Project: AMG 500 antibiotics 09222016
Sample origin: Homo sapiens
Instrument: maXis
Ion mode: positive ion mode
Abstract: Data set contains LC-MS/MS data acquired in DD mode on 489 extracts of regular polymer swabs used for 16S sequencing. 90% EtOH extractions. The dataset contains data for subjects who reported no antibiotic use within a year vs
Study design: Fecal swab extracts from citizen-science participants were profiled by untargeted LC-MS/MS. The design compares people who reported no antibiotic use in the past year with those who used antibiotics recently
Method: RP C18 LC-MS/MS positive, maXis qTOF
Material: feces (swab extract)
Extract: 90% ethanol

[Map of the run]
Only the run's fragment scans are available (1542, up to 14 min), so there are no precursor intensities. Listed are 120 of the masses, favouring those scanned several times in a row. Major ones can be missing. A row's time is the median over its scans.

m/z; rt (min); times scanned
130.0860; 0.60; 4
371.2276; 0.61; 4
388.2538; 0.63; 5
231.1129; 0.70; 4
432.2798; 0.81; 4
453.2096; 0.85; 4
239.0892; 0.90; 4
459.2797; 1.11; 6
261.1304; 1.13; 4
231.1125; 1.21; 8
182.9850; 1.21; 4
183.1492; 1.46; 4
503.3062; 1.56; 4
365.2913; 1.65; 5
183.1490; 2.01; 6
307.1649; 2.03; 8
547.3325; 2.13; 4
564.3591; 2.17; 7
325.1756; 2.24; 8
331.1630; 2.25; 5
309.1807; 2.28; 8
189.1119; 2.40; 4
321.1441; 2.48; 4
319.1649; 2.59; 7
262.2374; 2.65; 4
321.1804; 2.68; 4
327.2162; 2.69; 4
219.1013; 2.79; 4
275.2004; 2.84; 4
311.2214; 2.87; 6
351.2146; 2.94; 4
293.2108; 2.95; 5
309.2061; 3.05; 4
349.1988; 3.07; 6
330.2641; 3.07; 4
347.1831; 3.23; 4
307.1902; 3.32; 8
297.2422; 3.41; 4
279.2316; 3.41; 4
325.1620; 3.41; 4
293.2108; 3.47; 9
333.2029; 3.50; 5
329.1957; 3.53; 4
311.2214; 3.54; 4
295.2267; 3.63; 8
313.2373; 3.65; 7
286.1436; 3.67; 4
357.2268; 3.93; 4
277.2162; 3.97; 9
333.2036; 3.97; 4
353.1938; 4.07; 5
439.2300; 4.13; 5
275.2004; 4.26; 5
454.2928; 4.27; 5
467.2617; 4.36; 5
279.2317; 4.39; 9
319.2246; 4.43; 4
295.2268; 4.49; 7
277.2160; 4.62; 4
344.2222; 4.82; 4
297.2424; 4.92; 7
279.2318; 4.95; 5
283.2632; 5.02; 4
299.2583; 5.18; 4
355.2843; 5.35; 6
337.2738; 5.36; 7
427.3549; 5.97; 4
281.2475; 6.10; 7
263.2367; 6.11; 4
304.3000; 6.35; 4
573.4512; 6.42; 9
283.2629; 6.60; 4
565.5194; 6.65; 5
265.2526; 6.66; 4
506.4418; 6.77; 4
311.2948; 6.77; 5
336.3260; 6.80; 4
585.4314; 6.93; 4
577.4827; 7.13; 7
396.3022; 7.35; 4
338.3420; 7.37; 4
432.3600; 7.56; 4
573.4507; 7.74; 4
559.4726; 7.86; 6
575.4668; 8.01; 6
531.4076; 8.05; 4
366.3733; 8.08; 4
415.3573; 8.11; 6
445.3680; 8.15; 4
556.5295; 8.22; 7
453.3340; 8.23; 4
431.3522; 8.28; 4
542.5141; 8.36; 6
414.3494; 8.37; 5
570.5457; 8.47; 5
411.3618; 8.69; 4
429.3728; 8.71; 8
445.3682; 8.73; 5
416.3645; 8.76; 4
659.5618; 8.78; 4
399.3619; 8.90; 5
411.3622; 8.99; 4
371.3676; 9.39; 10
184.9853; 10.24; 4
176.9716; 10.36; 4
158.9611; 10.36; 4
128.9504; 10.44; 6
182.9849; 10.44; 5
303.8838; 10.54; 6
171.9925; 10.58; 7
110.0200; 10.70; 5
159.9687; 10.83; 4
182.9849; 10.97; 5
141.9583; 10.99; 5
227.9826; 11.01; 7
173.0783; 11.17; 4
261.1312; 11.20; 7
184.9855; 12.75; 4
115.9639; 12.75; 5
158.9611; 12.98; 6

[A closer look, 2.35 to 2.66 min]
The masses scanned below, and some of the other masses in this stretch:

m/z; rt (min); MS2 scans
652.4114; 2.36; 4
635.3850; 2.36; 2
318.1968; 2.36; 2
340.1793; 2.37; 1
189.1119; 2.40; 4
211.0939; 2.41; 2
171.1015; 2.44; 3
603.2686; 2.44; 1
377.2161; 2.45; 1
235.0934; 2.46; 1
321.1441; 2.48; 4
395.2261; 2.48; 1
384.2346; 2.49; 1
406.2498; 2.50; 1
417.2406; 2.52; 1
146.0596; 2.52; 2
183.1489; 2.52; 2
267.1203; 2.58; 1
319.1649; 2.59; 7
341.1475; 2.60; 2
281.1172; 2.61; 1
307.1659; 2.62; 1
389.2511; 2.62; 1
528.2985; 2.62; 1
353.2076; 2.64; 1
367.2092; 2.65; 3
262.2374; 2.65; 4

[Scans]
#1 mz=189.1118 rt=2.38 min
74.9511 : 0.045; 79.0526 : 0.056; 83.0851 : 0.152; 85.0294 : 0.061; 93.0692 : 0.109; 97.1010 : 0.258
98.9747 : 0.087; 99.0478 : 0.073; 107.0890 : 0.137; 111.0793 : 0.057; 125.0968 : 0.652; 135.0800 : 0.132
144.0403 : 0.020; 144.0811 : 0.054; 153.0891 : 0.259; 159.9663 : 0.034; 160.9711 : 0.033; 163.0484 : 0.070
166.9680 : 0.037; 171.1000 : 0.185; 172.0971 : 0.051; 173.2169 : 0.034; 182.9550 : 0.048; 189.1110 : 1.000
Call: The ion is C9H17O4+. This scan alone may not settle the call.

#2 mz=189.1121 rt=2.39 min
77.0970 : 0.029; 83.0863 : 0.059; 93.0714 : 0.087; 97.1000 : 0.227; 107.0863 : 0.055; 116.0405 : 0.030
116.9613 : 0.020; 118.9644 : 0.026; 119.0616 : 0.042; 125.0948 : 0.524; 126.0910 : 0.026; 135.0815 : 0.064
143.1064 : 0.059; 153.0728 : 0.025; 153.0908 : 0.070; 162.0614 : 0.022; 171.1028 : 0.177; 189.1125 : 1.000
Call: The ion is C9H17O4+. This scan alone may not settle the call. (p = 0.98).
Peaks: 189.1125: C9H17O4+ (precursor); 153.0908: C9H13O2+ loss of 2 H2O; 143.1064: C8H15O2+ loss of CH2O2; 125.0948: C8H13O+ loss of CH2O2 + H2O; 107.0863: C8H11+; 97.1000: C7H13+ loss of C2H4O4

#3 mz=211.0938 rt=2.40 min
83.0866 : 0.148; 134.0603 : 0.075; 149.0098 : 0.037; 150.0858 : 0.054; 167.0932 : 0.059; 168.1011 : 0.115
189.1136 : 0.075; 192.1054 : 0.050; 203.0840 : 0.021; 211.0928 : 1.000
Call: The ion is C9H16NaO4+. Another ion of the same compound would help confirm this.

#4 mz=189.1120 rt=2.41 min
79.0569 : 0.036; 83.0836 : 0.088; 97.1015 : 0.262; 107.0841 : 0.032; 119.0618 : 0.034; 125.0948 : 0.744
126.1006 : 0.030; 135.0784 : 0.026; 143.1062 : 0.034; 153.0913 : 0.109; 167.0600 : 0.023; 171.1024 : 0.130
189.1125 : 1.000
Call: The ion is C9H17O4+. This scan alone may not settle the call. (p = 0.98).
Peaks: 189.1125: C9H17O4+ (precursor); 153.0913: C9H13O2+ loss of 2 H2O; 143.1062: C8H15O2+ loss of CH2O2; 125.0948: C8H13O+ loss of CH2O2 + H2O; 97.1015: C7H13+ loss of C2H4O4

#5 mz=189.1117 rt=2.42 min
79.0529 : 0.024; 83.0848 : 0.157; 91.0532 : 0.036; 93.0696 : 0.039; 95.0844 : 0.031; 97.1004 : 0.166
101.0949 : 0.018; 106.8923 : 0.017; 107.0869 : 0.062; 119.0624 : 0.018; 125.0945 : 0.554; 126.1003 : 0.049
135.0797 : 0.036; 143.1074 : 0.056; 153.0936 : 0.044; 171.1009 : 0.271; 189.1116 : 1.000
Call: The ion is C9H17O4+. This scan alone may not settle the call.

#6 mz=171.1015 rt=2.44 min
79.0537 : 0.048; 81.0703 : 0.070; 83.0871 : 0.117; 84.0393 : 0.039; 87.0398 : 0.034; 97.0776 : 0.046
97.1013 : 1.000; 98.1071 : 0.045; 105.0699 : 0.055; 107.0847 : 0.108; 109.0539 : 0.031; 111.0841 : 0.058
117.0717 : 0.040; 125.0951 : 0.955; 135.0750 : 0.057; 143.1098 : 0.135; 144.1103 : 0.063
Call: The ion is C9H15O3+. (p = 1.00).
Structure candidates for C9H14O3 [M+H]+, most likely first: 3-butyl-3-methyloxolane-2,5-dione, CCCCC1(C)CC(=O)OC1=O, p=0.06; 4-butyloxane-2,6-dione, CCCCC1CC(=O)OC(=O)C1, p=0.04; other, p=0.90
Peaks: 125.0951: C8H13O+ loss of CH2O2; 107.0847: C8H11+ loss of CH2O2 + H2O; 105.0699: C8H9+; 97.1013: C7H13+ loss of C2H2O3; 81.0703: C6H9+ loss of C3H6O3; 79.0537: C6H7+ loss of C3H8O3

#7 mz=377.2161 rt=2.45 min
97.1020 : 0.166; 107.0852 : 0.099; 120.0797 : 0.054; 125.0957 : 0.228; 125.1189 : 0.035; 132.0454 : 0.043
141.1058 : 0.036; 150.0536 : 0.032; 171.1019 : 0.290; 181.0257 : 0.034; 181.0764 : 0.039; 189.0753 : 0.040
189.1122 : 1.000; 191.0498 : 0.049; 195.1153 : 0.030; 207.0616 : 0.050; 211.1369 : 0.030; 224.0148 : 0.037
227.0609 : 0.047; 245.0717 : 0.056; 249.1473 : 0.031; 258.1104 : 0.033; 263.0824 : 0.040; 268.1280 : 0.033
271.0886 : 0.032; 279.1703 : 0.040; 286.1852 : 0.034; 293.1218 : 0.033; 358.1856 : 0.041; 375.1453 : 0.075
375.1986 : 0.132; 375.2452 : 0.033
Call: The ion is C18H33O8+. (p = 0.98).
Peaks: 189.1122: C9H17O4+; 189.0753: C8H13O5+; 171.1019: C9H15O3+; 125.0957: C8H13O+; 107.0852: C8H11+

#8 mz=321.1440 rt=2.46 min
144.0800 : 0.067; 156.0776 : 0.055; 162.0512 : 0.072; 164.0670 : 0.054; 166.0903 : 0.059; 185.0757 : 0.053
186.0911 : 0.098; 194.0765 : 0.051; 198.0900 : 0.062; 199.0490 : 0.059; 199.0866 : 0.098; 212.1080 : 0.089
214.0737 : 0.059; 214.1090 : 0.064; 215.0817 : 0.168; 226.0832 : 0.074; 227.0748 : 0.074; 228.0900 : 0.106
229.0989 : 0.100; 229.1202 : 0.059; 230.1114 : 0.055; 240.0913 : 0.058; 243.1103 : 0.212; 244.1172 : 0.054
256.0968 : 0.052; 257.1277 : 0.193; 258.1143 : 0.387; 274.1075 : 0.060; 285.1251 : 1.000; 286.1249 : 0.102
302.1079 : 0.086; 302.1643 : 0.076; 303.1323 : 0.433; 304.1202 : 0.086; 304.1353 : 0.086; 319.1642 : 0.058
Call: Tentative composition C16H21N2O5+. This scan alone may not settle the call.

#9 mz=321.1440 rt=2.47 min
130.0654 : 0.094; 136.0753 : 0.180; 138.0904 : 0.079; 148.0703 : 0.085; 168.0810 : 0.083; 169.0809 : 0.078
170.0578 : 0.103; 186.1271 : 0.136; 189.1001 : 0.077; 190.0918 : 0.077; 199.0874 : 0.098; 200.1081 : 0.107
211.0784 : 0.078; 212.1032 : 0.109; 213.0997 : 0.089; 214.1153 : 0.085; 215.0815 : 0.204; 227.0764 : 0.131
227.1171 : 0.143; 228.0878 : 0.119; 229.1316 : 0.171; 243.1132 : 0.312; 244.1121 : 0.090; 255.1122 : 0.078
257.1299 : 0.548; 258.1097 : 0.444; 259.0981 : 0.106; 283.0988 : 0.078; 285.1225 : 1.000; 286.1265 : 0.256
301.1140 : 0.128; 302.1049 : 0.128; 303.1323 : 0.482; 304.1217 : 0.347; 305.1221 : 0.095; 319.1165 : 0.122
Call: The ion is C16H21N2O5+. (p = 0.96).
Peaks: 303.1323: C16H19N2O4+ loss of H2O; 285.1225: C16H17N2O3+ loss of 2 H2O; 255.1122: C15H15N2O2+; 243.1132: C14H15N2O2+ loss of C2H6O3; 228.0878: C13H12N2O2+•; 227.1171: C14H15N2O+ loss of C2H6O4; 215.0815: C12H11N2O2+; 212.1032: C11H16O4+•; 186.1271: C13H16N+; 170.0578: C8H10O4+•; 169.0809: C4H13N2O5+; 168.0810: C12H10N+; 138.0904: C8H12NO+; 136.0753: C8H10NO+; 130.0654: C9H8N+

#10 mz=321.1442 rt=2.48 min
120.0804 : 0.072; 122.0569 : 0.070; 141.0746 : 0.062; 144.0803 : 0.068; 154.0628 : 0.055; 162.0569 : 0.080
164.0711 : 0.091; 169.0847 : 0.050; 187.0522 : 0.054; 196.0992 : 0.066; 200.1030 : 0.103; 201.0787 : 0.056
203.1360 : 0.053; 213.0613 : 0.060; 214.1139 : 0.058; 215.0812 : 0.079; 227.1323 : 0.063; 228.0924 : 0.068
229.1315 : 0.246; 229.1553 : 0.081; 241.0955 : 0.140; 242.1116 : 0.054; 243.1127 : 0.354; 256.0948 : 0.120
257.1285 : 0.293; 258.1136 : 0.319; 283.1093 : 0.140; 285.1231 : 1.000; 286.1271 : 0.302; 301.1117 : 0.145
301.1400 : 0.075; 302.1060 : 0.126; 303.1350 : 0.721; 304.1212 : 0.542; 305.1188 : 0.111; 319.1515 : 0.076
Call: Tentative composition C16H21N2O5+.

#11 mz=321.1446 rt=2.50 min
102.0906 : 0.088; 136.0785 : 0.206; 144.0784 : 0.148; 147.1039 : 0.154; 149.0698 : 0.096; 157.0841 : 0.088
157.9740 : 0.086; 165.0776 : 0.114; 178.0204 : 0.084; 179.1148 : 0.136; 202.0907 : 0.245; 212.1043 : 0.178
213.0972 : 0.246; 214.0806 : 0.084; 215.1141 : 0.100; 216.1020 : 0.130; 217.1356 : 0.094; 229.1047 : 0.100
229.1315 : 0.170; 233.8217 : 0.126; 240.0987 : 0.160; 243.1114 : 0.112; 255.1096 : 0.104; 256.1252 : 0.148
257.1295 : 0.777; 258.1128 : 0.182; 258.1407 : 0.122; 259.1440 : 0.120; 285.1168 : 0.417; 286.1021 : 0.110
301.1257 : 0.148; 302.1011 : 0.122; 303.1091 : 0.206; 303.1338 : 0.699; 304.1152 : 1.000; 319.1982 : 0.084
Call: Tentative composition C16H21N2O5+. This scan alone may not settle the call.

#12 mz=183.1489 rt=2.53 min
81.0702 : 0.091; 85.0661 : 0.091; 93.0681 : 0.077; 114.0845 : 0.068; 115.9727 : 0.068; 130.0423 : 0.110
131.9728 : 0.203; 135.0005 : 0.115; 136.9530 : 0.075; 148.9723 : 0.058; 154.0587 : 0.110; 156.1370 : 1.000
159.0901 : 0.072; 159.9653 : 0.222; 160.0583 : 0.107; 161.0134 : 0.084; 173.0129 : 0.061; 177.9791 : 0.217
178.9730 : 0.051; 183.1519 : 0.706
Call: Neutral losses: HCN to 156.1370. Low-mass fragments fit 81.0702 C6H9+. No formula scored well. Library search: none.

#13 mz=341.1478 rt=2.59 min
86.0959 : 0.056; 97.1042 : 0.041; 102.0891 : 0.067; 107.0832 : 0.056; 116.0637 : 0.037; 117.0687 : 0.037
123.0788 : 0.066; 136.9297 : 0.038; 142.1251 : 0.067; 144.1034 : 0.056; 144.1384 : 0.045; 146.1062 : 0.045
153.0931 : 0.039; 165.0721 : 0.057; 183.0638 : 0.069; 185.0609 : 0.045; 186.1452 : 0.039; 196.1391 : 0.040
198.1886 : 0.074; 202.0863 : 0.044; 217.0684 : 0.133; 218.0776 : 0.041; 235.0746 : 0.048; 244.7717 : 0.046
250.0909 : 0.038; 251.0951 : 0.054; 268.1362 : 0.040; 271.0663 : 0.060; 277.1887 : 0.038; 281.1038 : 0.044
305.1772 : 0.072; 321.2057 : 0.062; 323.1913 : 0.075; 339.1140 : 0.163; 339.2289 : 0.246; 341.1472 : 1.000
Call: The ion is C17H22N2NaO4+. Another ion of the same compound would help confirm this.

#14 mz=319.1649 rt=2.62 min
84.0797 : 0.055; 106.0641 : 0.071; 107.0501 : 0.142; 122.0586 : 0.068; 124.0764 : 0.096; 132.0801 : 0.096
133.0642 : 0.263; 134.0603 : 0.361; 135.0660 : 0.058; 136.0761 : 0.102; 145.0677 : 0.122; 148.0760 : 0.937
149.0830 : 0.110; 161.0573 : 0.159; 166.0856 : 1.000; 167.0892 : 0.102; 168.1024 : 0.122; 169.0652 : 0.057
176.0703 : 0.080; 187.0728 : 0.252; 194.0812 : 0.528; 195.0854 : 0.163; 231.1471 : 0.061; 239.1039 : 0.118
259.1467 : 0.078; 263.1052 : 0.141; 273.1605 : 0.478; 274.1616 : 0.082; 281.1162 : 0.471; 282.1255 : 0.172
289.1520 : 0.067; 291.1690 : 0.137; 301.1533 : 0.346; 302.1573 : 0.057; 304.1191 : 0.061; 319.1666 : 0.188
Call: C17H23N2O4+; most likely C17H22N2O4 as [M+H]+. No structure assigned. This scan alone may not settle the call. (p = 0.87).
Peaks: 319.1666: C17H23N2O4+ (precursor); 301.1533: C17H21N2O3+ loss of H2O; 291.1690: C16H23N2O3+ loss of CO; 194.0812: C10H12NO3+; 176.0703: C10H10NO2+; 169.0652: C12H9O+; 168.1024: C9H14NO2+; 166.0856: C9H12NO2+; 149.0830: C9H11NO+•; 148.0760: C9H10NO+; 136.0761: C8H10NO+; 134.0603: C8H8NO+; 133.0642: C9H9O+; 132.0801: C9H10N+; 106.0641: C7H8N+; 84.0797: C5H10N+

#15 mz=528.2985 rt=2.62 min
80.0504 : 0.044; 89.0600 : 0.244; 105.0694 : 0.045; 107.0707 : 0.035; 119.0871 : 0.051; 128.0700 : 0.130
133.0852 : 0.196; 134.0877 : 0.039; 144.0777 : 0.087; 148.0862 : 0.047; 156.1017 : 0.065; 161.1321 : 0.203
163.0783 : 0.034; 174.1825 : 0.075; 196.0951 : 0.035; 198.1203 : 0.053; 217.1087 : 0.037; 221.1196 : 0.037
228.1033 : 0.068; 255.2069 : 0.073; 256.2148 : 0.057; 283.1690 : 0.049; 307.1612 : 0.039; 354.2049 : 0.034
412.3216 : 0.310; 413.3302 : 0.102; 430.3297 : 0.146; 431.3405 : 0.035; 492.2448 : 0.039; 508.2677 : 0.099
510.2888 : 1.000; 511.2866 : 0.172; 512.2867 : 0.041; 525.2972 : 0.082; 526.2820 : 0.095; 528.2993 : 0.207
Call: Tentative composition C27H46NO7S+. (p = 0.83).
Peaks: 528.2993: C27H46NO7S+ (precursor); 510.2888: C27H44NO6S+ loss of H2O; 430.3297: C27H44NO3+ loss of H2O4S; 412.3216: C24H46NO2S+; 283.1690: C19H23O2+; 161.1321: C12H17+; 156.1017: C8H14NO2+; 128.0700: C6H10NO2+; 105.0694: C8H9+

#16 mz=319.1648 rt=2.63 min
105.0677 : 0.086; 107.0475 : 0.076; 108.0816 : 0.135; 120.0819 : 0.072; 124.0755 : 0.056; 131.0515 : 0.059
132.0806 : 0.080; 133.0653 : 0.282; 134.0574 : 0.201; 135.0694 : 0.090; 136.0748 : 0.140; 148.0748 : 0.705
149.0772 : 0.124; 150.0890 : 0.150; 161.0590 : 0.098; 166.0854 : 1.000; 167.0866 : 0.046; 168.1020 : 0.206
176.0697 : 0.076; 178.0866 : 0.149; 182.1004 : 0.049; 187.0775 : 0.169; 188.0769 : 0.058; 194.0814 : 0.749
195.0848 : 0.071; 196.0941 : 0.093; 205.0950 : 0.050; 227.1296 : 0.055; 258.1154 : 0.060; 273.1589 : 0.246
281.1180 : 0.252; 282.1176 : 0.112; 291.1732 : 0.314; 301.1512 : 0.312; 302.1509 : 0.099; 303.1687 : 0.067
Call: C17H23N2O4+; most likely C17H22N2O4 as [M+H]+. No structure assigned. (p = 0.90).
Peaks: 273.1589: C16H21N2O2+ loss of CH2O2; 194.0814: C10H12NO3+; 178.0866: C10H12NO2+; 176.0697: C10H10NO2+; 168.1020: C9H14NO2+; 166.0854: C9H12NO2+; 161.0590: C10H9O2+; 148.0748: C9H10NO+; 136.0748: C8H10NO+; 133.0653: C9H9O+; 132.0806: C9H10N+; 124.0755: C7H10NO+

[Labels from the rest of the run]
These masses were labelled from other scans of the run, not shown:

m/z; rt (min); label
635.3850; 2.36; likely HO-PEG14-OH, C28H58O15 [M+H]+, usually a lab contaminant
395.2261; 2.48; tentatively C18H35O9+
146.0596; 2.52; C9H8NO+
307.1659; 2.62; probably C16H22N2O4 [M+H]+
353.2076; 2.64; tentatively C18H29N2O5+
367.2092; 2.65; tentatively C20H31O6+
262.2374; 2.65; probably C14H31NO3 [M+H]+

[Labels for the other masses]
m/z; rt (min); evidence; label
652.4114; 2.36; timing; probably [M+NH4]+ of the molecule that gives 635.3850 (likely HO-PEG14-OH), usually a lab contaminant
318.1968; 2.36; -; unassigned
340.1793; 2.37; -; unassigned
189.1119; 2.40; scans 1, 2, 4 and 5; probably C9H17O4+
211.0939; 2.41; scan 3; probably C9H16NaO4+
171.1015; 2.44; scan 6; C9H15O3+
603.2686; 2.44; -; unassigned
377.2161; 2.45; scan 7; C18H33O8+
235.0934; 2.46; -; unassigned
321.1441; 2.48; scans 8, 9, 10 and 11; tentatively C16H21N2O5+
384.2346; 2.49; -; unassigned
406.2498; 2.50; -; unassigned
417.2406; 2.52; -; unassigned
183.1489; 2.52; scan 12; unassigned
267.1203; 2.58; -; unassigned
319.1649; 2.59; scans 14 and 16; probably C17H22N2O4 [M+H]+
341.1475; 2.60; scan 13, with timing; probably [M+Na]+ of the molecule that gives 319.1649 (C17H22N2O4)
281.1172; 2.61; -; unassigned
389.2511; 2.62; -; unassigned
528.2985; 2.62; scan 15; tentatively C27H46NO7S+

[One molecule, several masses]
- At 2.36 min, 2 masses probably come from one molecule, likely HO-PEG14-OH (C28H58O15), usually a lab contaminant: 635.3850 [M+H]+ and 652.4114 [M+NH4]+.
- At 2.59 min, 2 masses probably come from one molecule, C17H22N2O4: 319.1649 [M+H]+ and 341.1475 [M+Na]+.